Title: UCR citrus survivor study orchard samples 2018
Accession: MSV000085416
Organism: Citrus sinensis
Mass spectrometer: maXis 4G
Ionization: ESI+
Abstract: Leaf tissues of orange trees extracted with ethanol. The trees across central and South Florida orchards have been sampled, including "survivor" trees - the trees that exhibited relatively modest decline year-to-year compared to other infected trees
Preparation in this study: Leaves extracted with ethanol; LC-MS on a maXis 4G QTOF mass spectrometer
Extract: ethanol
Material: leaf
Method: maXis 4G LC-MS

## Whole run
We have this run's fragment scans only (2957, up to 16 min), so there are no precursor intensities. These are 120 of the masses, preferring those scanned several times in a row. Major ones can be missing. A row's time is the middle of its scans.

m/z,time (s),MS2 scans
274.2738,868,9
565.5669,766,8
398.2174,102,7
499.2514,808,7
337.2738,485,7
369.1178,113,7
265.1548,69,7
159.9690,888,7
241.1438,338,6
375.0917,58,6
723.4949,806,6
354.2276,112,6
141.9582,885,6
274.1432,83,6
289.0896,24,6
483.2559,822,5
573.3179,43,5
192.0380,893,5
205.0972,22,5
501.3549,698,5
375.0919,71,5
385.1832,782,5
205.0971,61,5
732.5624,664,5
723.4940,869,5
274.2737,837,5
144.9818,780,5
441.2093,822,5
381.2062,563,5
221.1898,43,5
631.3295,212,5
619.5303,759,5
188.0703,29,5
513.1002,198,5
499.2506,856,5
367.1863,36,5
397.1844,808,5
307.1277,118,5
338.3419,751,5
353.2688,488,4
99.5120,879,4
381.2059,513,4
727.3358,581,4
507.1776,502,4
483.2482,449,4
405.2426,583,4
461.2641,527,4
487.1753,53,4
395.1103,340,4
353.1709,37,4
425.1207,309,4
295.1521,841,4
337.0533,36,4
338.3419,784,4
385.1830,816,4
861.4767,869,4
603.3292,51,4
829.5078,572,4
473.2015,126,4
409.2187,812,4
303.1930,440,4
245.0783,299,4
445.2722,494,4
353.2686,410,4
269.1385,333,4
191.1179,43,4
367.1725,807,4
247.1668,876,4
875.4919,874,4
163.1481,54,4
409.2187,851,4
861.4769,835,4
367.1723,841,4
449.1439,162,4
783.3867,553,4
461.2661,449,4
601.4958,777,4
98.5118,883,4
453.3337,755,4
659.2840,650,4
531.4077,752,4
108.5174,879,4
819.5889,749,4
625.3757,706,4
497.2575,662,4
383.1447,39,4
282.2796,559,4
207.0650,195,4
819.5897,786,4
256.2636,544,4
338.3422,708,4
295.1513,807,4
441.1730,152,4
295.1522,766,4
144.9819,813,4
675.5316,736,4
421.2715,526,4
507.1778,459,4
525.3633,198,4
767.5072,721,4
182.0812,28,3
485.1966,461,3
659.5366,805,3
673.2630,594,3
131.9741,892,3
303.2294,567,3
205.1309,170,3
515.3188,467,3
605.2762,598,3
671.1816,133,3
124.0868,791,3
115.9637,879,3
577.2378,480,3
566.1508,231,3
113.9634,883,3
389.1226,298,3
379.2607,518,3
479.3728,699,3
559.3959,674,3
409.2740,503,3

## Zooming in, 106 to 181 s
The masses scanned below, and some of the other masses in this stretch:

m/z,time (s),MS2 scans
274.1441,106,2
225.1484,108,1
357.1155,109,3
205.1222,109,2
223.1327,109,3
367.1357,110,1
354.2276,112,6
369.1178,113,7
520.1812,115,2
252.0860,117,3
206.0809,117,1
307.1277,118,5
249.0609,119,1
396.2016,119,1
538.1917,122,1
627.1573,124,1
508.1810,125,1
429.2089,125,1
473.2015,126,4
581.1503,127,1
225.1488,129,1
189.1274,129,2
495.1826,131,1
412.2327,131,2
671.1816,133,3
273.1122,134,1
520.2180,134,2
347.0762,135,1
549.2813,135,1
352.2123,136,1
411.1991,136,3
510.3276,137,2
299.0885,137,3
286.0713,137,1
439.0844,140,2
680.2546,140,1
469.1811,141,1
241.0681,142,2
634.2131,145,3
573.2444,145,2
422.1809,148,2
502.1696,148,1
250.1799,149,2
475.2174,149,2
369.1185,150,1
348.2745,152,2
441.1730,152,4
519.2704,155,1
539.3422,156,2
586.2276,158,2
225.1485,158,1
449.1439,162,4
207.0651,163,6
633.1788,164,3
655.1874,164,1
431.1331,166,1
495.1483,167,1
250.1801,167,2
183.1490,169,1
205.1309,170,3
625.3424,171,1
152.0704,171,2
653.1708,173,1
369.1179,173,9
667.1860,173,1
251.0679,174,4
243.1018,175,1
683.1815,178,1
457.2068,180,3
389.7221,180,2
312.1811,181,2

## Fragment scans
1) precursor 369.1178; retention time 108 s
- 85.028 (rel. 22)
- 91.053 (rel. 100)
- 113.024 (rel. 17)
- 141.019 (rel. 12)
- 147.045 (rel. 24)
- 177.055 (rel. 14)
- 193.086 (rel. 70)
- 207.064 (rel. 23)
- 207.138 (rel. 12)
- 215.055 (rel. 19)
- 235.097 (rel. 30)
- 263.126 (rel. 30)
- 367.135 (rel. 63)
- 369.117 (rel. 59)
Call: Composition C17H21O9+; not identified further.
Annotated peaks: 85.028 C4H5O2+ | 91.053 C7H7+ | 113.024 C5H5O3+ | 141.019 C6H5O4+ | 177.055 C10H9O3+ loss of C7H12O6 | 193.086 C11H13O3+ loss of C6H8O6 | 207.064 C11H11O4+ loss of C6H10O5 | 207.138 C13H19O2+ loss of C4H2O7 | 215.055 C9H11O6+ loss of C8H10O3 | 263.126 C15H19O4+ loss of C2H2O5 | 369.117 precursor

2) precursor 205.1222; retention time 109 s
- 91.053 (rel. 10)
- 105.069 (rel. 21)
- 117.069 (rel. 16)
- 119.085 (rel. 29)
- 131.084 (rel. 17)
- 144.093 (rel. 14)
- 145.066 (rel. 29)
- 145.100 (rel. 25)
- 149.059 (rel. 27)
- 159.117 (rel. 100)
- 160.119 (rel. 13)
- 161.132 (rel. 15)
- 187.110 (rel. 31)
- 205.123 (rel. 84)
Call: Composition C13H17O2+; not identified further.
Annotated peaks: 105.069 C8H9+ loss of C5H8O2 | 117.069 C9H9+ loss of C4H8O2 | 119.085 C9H11+ loss of C4H6O2 | 131.084 C10H11+ loss of C3H6O2 | 144.093 C11H12+• | 145.100 C11H13+ loss of C2H4O2 | 149.059 C9H9O2+ loss of C4H8 | 159.117 C12H15+ loss of CH2O2 | 161.132 C12H17+ loss of CO2 | 205.123 precursor

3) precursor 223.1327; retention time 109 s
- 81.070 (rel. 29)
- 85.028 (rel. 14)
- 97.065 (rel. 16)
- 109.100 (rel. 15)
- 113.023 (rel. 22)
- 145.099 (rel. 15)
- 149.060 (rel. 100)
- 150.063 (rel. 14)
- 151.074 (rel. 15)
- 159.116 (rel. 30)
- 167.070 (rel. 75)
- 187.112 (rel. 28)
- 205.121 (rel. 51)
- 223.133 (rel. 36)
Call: Composition C13H19O3+; not identified further.
Annotated peaks: 81.070 C6H9+ loss of C7H10O3 | 85.028 C4H5O2+ loss of C9H14O | 97.065 C6H9O+ loss of C7H10O2 | 109.100 C8H13+ loss of C5H6O3 | 113.023 C5H5O3+ loss of C8H14 | 149.060 C9H9O2+ loss of C4H10O | 151.074 C9H11O2+ loss of C4H8O | 159.116 C12H15+ loss of CH2O2 + H2O | 167.070 C9H11O3+ loss of C4H8 | 187.112 C13H15O+ loss of 2 H2O | 205.121 C13H17O2+ loss of H2O | 223.133 precursor

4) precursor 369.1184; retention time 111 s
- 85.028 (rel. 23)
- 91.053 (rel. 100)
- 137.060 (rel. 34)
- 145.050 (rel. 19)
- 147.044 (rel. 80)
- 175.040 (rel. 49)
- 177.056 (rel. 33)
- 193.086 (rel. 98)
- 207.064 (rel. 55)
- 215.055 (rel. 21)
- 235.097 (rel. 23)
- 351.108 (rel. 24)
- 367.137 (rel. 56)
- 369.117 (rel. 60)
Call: Composition C17H21O9+; not identified further.
Annotated peaks: 85.028 C4H5O2+ | 91.053 C7H7+ | 145.050 C6H9O4+ | 147.044 C9H7O2+ | 193.086 C11H13O3+ loss of C6H8O6 | 207.064 C11H11O4+ loss of C6H10O5 | 215.055 C9H11O6+ loss of C8H10O3 | 235.097 C13H15O4+ loss of C4H6O5 | 351.108 C17H19O8+ loss of H2O | 369.117 precursor

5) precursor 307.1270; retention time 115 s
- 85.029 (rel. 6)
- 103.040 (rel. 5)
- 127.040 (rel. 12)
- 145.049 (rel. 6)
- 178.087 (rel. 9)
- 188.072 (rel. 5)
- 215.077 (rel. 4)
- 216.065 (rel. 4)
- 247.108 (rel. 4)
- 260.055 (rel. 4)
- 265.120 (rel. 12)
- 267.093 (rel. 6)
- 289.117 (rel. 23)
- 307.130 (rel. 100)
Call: Unassigned.

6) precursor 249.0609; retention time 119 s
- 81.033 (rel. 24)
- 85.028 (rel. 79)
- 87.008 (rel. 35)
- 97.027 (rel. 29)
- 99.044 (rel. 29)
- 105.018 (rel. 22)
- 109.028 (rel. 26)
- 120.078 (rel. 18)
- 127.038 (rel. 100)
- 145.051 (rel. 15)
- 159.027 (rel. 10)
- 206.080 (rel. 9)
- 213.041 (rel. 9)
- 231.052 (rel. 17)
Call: Composition C9H13O8+; not identified further.
Annotated peaks: 81.033 C5H5O+ loss of C4H8O7 | 85.028 C4H5O2+ loss of C5H8O6 | 87.008 C3H3O3+ loss of C6H10O5 | 97.027 C5H5O2+ loss of C4H8O6 | 99.044 C5H7O2+ loss of C4H6O6 | 105.018 C3H5O4+ loss of C6H8O4 | 109.028 C6H5O2+ loss of C3H8O6 | 127.038 C6H7O3+ loss of C3H6O5
Chance of each structure: 0.17 O=C(O)CC(=O)OCC1OC(O)C(O)C(O)C1O as [M+H-H2O]+ | 0.03 O=C1CC(=O)OC2C(O)C(O)OC(CO1)C2O as [M+H]+ | 0.80 something else

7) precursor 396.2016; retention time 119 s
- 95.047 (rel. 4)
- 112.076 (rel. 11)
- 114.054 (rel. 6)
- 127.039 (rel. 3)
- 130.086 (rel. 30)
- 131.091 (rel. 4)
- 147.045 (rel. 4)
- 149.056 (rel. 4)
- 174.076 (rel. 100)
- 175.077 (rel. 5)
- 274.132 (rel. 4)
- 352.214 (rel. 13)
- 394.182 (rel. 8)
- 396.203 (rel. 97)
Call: Tentative composition C20H30NO7+.
Annotated peaks: 112.076 C6H10NO+ | 114.054 C5H8NO2+ | 130.086 C6H12NO2+ | 174.076 C7H12NO4+ | 396.203 precursor

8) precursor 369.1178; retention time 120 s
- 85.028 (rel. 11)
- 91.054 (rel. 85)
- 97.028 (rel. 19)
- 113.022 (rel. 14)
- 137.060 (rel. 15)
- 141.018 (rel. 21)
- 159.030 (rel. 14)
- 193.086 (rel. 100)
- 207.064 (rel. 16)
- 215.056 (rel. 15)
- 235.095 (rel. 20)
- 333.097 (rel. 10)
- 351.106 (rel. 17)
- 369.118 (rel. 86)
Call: Composition C17H21O9+; not identified further. Likely class: Organooxygen compounds.
Annotated peaks: 85.028 C4H5O2+ | 91.054 C7H7+ | 97.028 C5H5O2+ | 113.022 C5H5O3+ | 137.060 C8H9O2+ | 141.018 C6H5O4+ | 193.086 C11H13O3+ loss of C6H8O6 | 207.064 C11H11O4+ loss of C6H10O5 | 235.095 C13H15O4+ loss of C4H6O5 | 333.097 C17H17O7+ loss of 2 H2O | 351.106 C17H19O8+ loss of H2O | 369.118 precursor

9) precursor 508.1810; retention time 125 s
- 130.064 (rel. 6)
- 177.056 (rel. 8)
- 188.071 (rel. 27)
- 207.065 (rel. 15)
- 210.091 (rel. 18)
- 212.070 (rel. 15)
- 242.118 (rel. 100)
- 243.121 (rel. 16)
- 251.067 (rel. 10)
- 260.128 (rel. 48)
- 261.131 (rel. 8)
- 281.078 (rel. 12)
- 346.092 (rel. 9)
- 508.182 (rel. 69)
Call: Likely formula C24H29NO11 ([M+H]+, ion C24H30NO11+). Likely class: Quinolines and derivatives.
Annotated peaks: 130.064 C9H8N+ | 188.071 C11H10NO2+ | 207.065 C11H11O4+ | 210.091 C14H12NO+ | 212.070 C13H10NO2+ | 242.118 C15H16NO2+ | 260.128 C15H18NO3+ | 346.092 C17H16NO7+ loss of C7H14O4 | 508.182 precursor

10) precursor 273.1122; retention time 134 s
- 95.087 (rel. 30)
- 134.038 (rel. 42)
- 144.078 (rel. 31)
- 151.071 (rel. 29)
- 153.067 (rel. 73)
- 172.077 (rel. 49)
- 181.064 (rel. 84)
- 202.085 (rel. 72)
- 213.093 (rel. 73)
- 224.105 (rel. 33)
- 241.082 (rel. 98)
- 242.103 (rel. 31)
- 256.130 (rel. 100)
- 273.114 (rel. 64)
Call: No confident match or formula.

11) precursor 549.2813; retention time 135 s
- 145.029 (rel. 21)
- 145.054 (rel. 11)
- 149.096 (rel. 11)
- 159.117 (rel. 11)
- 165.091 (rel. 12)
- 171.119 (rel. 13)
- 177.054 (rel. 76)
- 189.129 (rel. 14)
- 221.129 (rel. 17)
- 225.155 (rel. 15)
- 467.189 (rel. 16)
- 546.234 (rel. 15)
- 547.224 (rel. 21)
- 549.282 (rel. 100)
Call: By mass alone: 149.096 C10H13O+.

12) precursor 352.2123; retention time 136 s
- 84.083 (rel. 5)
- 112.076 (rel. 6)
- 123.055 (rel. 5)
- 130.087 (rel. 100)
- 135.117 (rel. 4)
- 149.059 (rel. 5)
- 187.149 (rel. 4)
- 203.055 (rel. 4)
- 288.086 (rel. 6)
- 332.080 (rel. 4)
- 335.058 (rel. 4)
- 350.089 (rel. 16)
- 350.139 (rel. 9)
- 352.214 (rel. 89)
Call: By mass alone: 130.087 C6H12NO2+, 112.076 C6H10NO+. Formula candidates: C19H30NO5+, score 0.34.

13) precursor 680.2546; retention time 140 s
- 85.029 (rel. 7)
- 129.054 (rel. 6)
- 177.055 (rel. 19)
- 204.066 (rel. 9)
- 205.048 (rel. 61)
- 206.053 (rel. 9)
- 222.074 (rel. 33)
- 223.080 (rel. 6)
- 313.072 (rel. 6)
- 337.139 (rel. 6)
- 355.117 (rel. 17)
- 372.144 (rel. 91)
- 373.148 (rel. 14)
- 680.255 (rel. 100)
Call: Tentative composition C32H42NO15+.
Annotated peaks: 85.029 C4H5O2+ | 129.054 C6H9O3+ | 177.055 C10H9O3+ | 205.048 C11H9O4+ | 355.117 C20H19O6+ | 372.144 C20H22NO6+ | 680.255 precursor

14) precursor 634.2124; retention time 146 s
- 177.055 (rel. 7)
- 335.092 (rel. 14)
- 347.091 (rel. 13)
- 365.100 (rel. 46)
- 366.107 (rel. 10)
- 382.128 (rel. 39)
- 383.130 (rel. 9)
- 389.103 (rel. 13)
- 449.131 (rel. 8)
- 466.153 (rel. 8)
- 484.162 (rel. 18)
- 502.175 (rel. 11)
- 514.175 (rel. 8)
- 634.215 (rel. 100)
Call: No confident match or formula.

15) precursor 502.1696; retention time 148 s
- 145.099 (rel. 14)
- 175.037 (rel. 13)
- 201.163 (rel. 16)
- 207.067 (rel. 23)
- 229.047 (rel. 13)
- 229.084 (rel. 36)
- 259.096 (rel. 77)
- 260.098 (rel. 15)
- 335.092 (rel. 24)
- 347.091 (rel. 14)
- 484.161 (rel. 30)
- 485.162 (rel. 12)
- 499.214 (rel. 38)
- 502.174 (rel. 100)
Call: No confident match or formula.

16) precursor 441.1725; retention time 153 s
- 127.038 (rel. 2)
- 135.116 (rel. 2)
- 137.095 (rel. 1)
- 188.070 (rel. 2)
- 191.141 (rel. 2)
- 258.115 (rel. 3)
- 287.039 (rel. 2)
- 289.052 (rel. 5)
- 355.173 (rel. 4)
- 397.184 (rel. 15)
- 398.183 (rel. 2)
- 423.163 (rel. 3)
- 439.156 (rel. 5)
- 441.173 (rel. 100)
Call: Likely formula C19H30O10 ([M+Na]+, ion C19H30NaO10+).
Annotated peaks: 127.038 C6H7O3+ | 135.116 C10H15+ | 287.039 C11H11O9+ | 289.052 C9H14NaO9+ loss of C10H16O | 355.173 C16H28NaO7+ loss of C3H2O3 | 397.184 C18H30NaO8+ loss of CO2 | 441.173 precursor

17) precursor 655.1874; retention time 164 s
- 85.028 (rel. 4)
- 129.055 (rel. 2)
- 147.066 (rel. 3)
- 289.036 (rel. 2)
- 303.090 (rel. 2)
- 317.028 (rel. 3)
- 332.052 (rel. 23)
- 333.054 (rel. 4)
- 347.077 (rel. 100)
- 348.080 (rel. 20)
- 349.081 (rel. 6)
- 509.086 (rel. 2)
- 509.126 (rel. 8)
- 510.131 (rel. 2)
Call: Composition C29H35O17+; not identified further.
Annotated peaks: 332.052 C16H12O8+• | 347.077 C17H15O8+ | 509.126 C23H25O13+ loss of C6H10O4

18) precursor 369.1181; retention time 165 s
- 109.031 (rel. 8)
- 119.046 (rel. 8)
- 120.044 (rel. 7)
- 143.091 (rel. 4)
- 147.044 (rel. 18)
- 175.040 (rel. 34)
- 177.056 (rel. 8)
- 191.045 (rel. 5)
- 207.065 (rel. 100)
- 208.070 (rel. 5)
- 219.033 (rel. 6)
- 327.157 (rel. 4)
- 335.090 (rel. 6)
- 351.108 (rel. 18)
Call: Likely formula C17H20O9 ([M+H]+, ion C17H21O9+). A better scan would help confirm this.
Annotated peaks: 147.044 C9H7O2+ | 207.065 C11H11O4+ loss of C6H10O5 | 351.108 C17H19O8+ loss of H2O

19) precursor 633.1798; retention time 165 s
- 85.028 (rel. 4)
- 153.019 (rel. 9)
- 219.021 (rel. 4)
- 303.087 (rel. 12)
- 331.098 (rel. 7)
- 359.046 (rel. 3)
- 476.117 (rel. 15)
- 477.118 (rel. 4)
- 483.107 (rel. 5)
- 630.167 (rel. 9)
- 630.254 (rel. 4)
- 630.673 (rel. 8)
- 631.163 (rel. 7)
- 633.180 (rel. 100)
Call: Composition C28H34NaO15+; not identified further.

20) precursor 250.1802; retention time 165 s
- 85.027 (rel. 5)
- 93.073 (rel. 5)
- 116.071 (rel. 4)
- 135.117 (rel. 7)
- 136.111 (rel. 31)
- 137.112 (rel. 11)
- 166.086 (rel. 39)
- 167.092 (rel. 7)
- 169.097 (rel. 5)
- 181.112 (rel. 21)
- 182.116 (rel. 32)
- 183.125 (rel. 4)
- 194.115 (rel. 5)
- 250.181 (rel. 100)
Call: Composition C15H24NO2+; not identified further. A better scan would help confirm this.

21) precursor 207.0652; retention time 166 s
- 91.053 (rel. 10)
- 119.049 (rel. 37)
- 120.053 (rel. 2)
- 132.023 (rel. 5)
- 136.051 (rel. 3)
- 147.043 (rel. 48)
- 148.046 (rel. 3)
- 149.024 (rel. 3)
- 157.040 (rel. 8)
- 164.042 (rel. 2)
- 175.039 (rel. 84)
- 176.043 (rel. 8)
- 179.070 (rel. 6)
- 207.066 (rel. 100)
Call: Composition C11H11O4+; not identified further. A better scan would help confirm this.
Annotated peaks: 91.053 C7H7+ loss of C4H4O4 | 119.049 C8H7O+ loss of C3H4O3 | 147.043 C9H7O2+ loss of C2H4O2 | 179.070 C10H11O3+ loss of CO | 207.066 precursor

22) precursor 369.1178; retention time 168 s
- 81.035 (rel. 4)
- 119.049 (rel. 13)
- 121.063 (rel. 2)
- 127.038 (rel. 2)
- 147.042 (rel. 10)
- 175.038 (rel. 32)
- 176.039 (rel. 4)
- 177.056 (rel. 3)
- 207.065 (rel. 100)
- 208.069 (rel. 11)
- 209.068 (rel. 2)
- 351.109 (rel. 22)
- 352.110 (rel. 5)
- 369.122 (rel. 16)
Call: Composition C17H21O9+; not identified further. Likely class: Cinnamic acids and derivatives. A better scan would help confirm this.
Annotated peaks: 119.049 C8H7O+ | 175.038 C10H7O3+ loss of C7H14O6 | 207.065 C11H11O4+ loss of C6H10O5
Chance of each structure for C17H22O10 [M+H-H2O]+: 0.15 COc1cc(C=CC(=O)OCC(O)C(O)C(O)C(O)C=O)cc(OC)c1O | 0.09 COc1cc(C=CC(=O)OCC2OC(O)C(O)C(O)C2O)cc(OC)c1O | 0.09 Sinapoylhexoside, COc1cc(C=CC(=O)OC2OC(CO)C(O)C(O)C2O)cc(OC)c1O | 0.67 something else

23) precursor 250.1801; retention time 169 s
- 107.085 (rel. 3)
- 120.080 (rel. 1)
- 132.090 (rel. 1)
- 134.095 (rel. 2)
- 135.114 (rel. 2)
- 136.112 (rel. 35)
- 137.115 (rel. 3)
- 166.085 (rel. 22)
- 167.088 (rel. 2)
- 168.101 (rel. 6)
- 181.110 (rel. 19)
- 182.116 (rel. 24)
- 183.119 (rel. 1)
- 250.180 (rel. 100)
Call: Composition C15H24NO2+; not identified further. A better scan would help confirm this.
Annotated peaks: 107.085 C8H11+ loss of C7H13NO2 | 136.112 C9H14N+ loss of C6H10O2 | 166.085 C9H12NO2+ loss of C6H12 | 168.101 C9H14NO2+ loss of C6H10 | 182.116 C10H16NO2+ loss of C5H8 | 250.180 precursor

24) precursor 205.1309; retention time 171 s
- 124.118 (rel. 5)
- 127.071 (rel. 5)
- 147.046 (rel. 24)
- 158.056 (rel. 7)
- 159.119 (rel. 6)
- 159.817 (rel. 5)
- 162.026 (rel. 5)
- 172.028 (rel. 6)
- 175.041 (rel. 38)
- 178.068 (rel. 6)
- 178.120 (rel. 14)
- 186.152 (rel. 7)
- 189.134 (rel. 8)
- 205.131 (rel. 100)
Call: Composition C10H18N2NaO+; not identified further. A better scan would help confirm this.

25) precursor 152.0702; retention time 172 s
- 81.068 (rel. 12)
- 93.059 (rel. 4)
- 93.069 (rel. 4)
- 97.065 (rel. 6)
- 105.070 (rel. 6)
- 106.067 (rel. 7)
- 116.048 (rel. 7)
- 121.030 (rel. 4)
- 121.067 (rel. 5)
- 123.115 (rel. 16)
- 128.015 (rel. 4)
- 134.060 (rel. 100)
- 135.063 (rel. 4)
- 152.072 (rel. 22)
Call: Likely formula C8H9NO2 ([M+H]+, ion C8H10NO2+). A better scan would help confirm this.
Annotated peaks: 97.065 C6H9O+ loss of C2HNO | 116.048 C8H6N+ loss of 2 H2O | 134.060 C8H8NO+ loss of H2O
Chance of each structure for C8H9NO2 [M+H]+: 0.17 N-Methylanthranilic Acid, CNc1ccccc1C(=O)O | 0.83 something else

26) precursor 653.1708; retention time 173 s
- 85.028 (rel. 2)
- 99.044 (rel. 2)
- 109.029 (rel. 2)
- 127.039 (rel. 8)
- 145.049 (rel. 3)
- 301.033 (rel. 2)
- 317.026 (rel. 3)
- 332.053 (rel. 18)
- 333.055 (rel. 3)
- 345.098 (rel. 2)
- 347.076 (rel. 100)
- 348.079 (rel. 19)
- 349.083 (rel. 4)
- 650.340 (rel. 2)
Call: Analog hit: Spinacetin 3-gentiobioside | COc1cc(-c2oc3cc(O)c(OC)c(O)c3c(=O)c2OC2OC(COC3OC(CO)C(O)C(O)C3O)C(O)C(O)C2O)ccc1O | [M+H]+ | delta -18.0106 | -H2O. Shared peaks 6, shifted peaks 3. Ion formula C29H33O17+. Probably water lost: an anhydro form, or an in-source dehydration ion of the same compound; the site is not known. The scaffold is a hypothesis.
Annotated peaks: 85.028 C4H5O2+ | 109.029 C6H5O2+ | 127.039 C6H7O3+ | 145.049 C6H9O4+ | 332.053 C16H12O8+• | 347.076 C17H15O8+

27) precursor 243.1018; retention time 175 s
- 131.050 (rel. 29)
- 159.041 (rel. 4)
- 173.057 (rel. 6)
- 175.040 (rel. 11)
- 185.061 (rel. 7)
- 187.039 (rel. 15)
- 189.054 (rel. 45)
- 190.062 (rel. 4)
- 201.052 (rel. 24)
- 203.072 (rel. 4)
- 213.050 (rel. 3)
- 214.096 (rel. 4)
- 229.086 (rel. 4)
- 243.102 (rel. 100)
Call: Composition C15H15O3+; not identified further. A better scan would help confirm this.

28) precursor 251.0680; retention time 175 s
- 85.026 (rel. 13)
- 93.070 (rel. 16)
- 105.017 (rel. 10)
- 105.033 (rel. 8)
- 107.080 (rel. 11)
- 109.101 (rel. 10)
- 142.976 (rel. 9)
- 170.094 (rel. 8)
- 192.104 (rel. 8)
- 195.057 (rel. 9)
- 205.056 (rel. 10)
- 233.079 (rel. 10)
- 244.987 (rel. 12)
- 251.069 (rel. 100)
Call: By mass alone: 109.101 C8H13+, 107.080 C3H11N2O2+, 93.070 C7H9+.

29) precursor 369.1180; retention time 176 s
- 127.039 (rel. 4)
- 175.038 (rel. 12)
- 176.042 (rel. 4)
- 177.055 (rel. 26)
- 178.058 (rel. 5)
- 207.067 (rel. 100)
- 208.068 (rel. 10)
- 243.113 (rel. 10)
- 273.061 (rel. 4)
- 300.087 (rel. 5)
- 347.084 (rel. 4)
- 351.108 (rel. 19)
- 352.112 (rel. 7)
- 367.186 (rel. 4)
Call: Composition C17H21O9+; not identified further. A better scan would help confirm this.

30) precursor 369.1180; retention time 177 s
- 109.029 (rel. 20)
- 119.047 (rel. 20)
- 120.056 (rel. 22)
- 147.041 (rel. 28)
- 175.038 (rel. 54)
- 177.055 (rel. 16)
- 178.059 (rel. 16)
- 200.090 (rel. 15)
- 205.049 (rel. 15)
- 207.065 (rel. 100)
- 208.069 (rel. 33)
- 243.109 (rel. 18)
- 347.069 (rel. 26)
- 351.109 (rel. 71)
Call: Likely formula C17H20O9 ([M+H]+, ion C17H21O9+).

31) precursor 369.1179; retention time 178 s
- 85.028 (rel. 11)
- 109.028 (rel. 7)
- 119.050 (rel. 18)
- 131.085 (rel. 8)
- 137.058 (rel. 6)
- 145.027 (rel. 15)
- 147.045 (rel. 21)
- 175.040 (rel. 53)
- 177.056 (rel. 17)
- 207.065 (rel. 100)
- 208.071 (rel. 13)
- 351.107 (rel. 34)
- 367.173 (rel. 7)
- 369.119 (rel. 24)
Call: Composition C17H21O9+; not identified further. Likely class: Cinnamic acids and derivatives.
Annotated peaks: 85.028 C4H5O2+ | 109.028 C6H5O2+ | 119.050 C8H7O+ | 131.085 C10H11+ | 145.027 C9H5O2+ | 207.065 C11H11O4+ loss of C6H10O5 | 351.107 C17H19O8+ loss of H2O | 369.119 precursor
Chance of each structure for C17H22O10 [M+H-H2O]+: 0.17 COc1cc(C=CC(=O)OCC(O)C(O)C(O)C(O)C=O)cc(OC)c1O | 0.11 COc1cc(C=CC(=O)OCC2OC(O)C(O)C(O)C2O)cc(OC)c1O | 0.10 Sinapoylhexoside, COc1cc(C=CC(=O)OC2OC(CO)C(O)C(O)C2O)cc(OC)c1O | 0.62 something else

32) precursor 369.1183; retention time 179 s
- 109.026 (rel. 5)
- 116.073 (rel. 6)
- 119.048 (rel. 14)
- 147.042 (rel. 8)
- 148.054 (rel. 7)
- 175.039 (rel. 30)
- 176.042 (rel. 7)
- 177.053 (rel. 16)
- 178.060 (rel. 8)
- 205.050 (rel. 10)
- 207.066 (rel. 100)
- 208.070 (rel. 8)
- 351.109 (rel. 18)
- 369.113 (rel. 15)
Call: Likely formula C17H20O9 ([M+H]+, ion C17H21O9+).

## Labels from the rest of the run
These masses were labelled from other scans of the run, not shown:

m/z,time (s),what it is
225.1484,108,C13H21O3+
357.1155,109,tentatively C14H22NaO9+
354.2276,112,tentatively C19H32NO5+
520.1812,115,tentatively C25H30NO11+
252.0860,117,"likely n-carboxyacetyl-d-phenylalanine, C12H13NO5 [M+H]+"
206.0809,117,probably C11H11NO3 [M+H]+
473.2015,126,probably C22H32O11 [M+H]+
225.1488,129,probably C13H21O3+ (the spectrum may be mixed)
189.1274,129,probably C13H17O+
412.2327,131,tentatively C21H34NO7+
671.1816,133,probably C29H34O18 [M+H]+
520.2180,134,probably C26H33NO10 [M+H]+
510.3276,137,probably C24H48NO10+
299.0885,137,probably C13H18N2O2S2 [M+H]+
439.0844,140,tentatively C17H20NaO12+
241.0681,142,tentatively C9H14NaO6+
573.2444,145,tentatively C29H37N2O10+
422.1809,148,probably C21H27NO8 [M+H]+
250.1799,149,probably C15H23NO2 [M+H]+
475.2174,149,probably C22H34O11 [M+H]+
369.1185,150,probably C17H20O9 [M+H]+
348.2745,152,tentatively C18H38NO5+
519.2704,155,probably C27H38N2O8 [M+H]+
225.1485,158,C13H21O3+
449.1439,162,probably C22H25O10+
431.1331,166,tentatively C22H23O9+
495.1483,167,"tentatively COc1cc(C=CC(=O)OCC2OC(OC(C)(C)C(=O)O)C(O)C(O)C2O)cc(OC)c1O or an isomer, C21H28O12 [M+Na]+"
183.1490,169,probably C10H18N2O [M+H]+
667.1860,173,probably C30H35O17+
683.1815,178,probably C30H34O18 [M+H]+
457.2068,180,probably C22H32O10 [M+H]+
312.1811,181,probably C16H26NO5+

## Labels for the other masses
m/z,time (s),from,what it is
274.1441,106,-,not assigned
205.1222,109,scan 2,C13H17O2+
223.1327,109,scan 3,C13H19O3+
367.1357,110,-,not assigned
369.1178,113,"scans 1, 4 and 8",C17H21O9+
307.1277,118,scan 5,not assigned
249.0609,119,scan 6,C9H13O8+
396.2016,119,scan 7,tentatively C20H30NO7+
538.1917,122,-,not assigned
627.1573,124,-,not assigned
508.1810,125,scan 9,probably C24H29NO11 [M+H]+
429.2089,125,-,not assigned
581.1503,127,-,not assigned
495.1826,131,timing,probably [M+Na]+ of the molecule that gives 473.2015 (C22H32O11)
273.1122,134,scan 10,not assigned
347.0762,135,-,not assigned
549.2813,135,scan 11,not assigned
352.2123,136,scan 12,not assigned
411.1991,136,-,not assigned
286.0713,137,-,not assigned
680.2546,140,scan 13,tentatively C32H42NO15+
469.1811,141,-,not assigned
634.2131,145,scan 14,not assigned
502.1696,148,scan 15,not assigned
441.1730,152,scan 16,probably C19H30O10 [M+Na]+
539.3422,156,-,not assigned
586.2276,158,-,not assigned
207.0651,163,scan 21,probably C11H11O4+
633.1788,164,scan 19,probably C28H34NaO15+
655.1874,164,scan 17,C29H35O17+
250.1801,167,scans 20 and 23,probably C15H24NO2+
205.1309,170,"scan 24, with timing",probably [M+Na]+ of the molecule that gives 183.1490 (C10H18N2O)
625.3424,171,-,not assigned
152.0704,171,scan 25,probably C8H9NO2 [M+H]+
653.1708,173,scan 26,C29H33O17+
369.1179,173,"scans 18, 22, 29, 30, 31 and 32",probably C17H20O9 [M+H]+
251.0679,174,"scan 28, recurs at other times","not assigned (perhaps background, or a peak's tail)"
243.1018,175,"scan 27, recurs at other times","probably C15H15O3+ (perhaps background, or a peak's tail)"
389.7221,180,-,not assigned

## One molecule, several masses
- At 126 s, 2 masses probably come from one molecule, C22H32O11: 473.2015 [M+H]+ and 495.1826 [M+Na]+.
- At 169 s, 2 masses probably come from one molecule, C10H18N2O: 183.1490 [M+H]+ and 205.1309 [M+Na]+.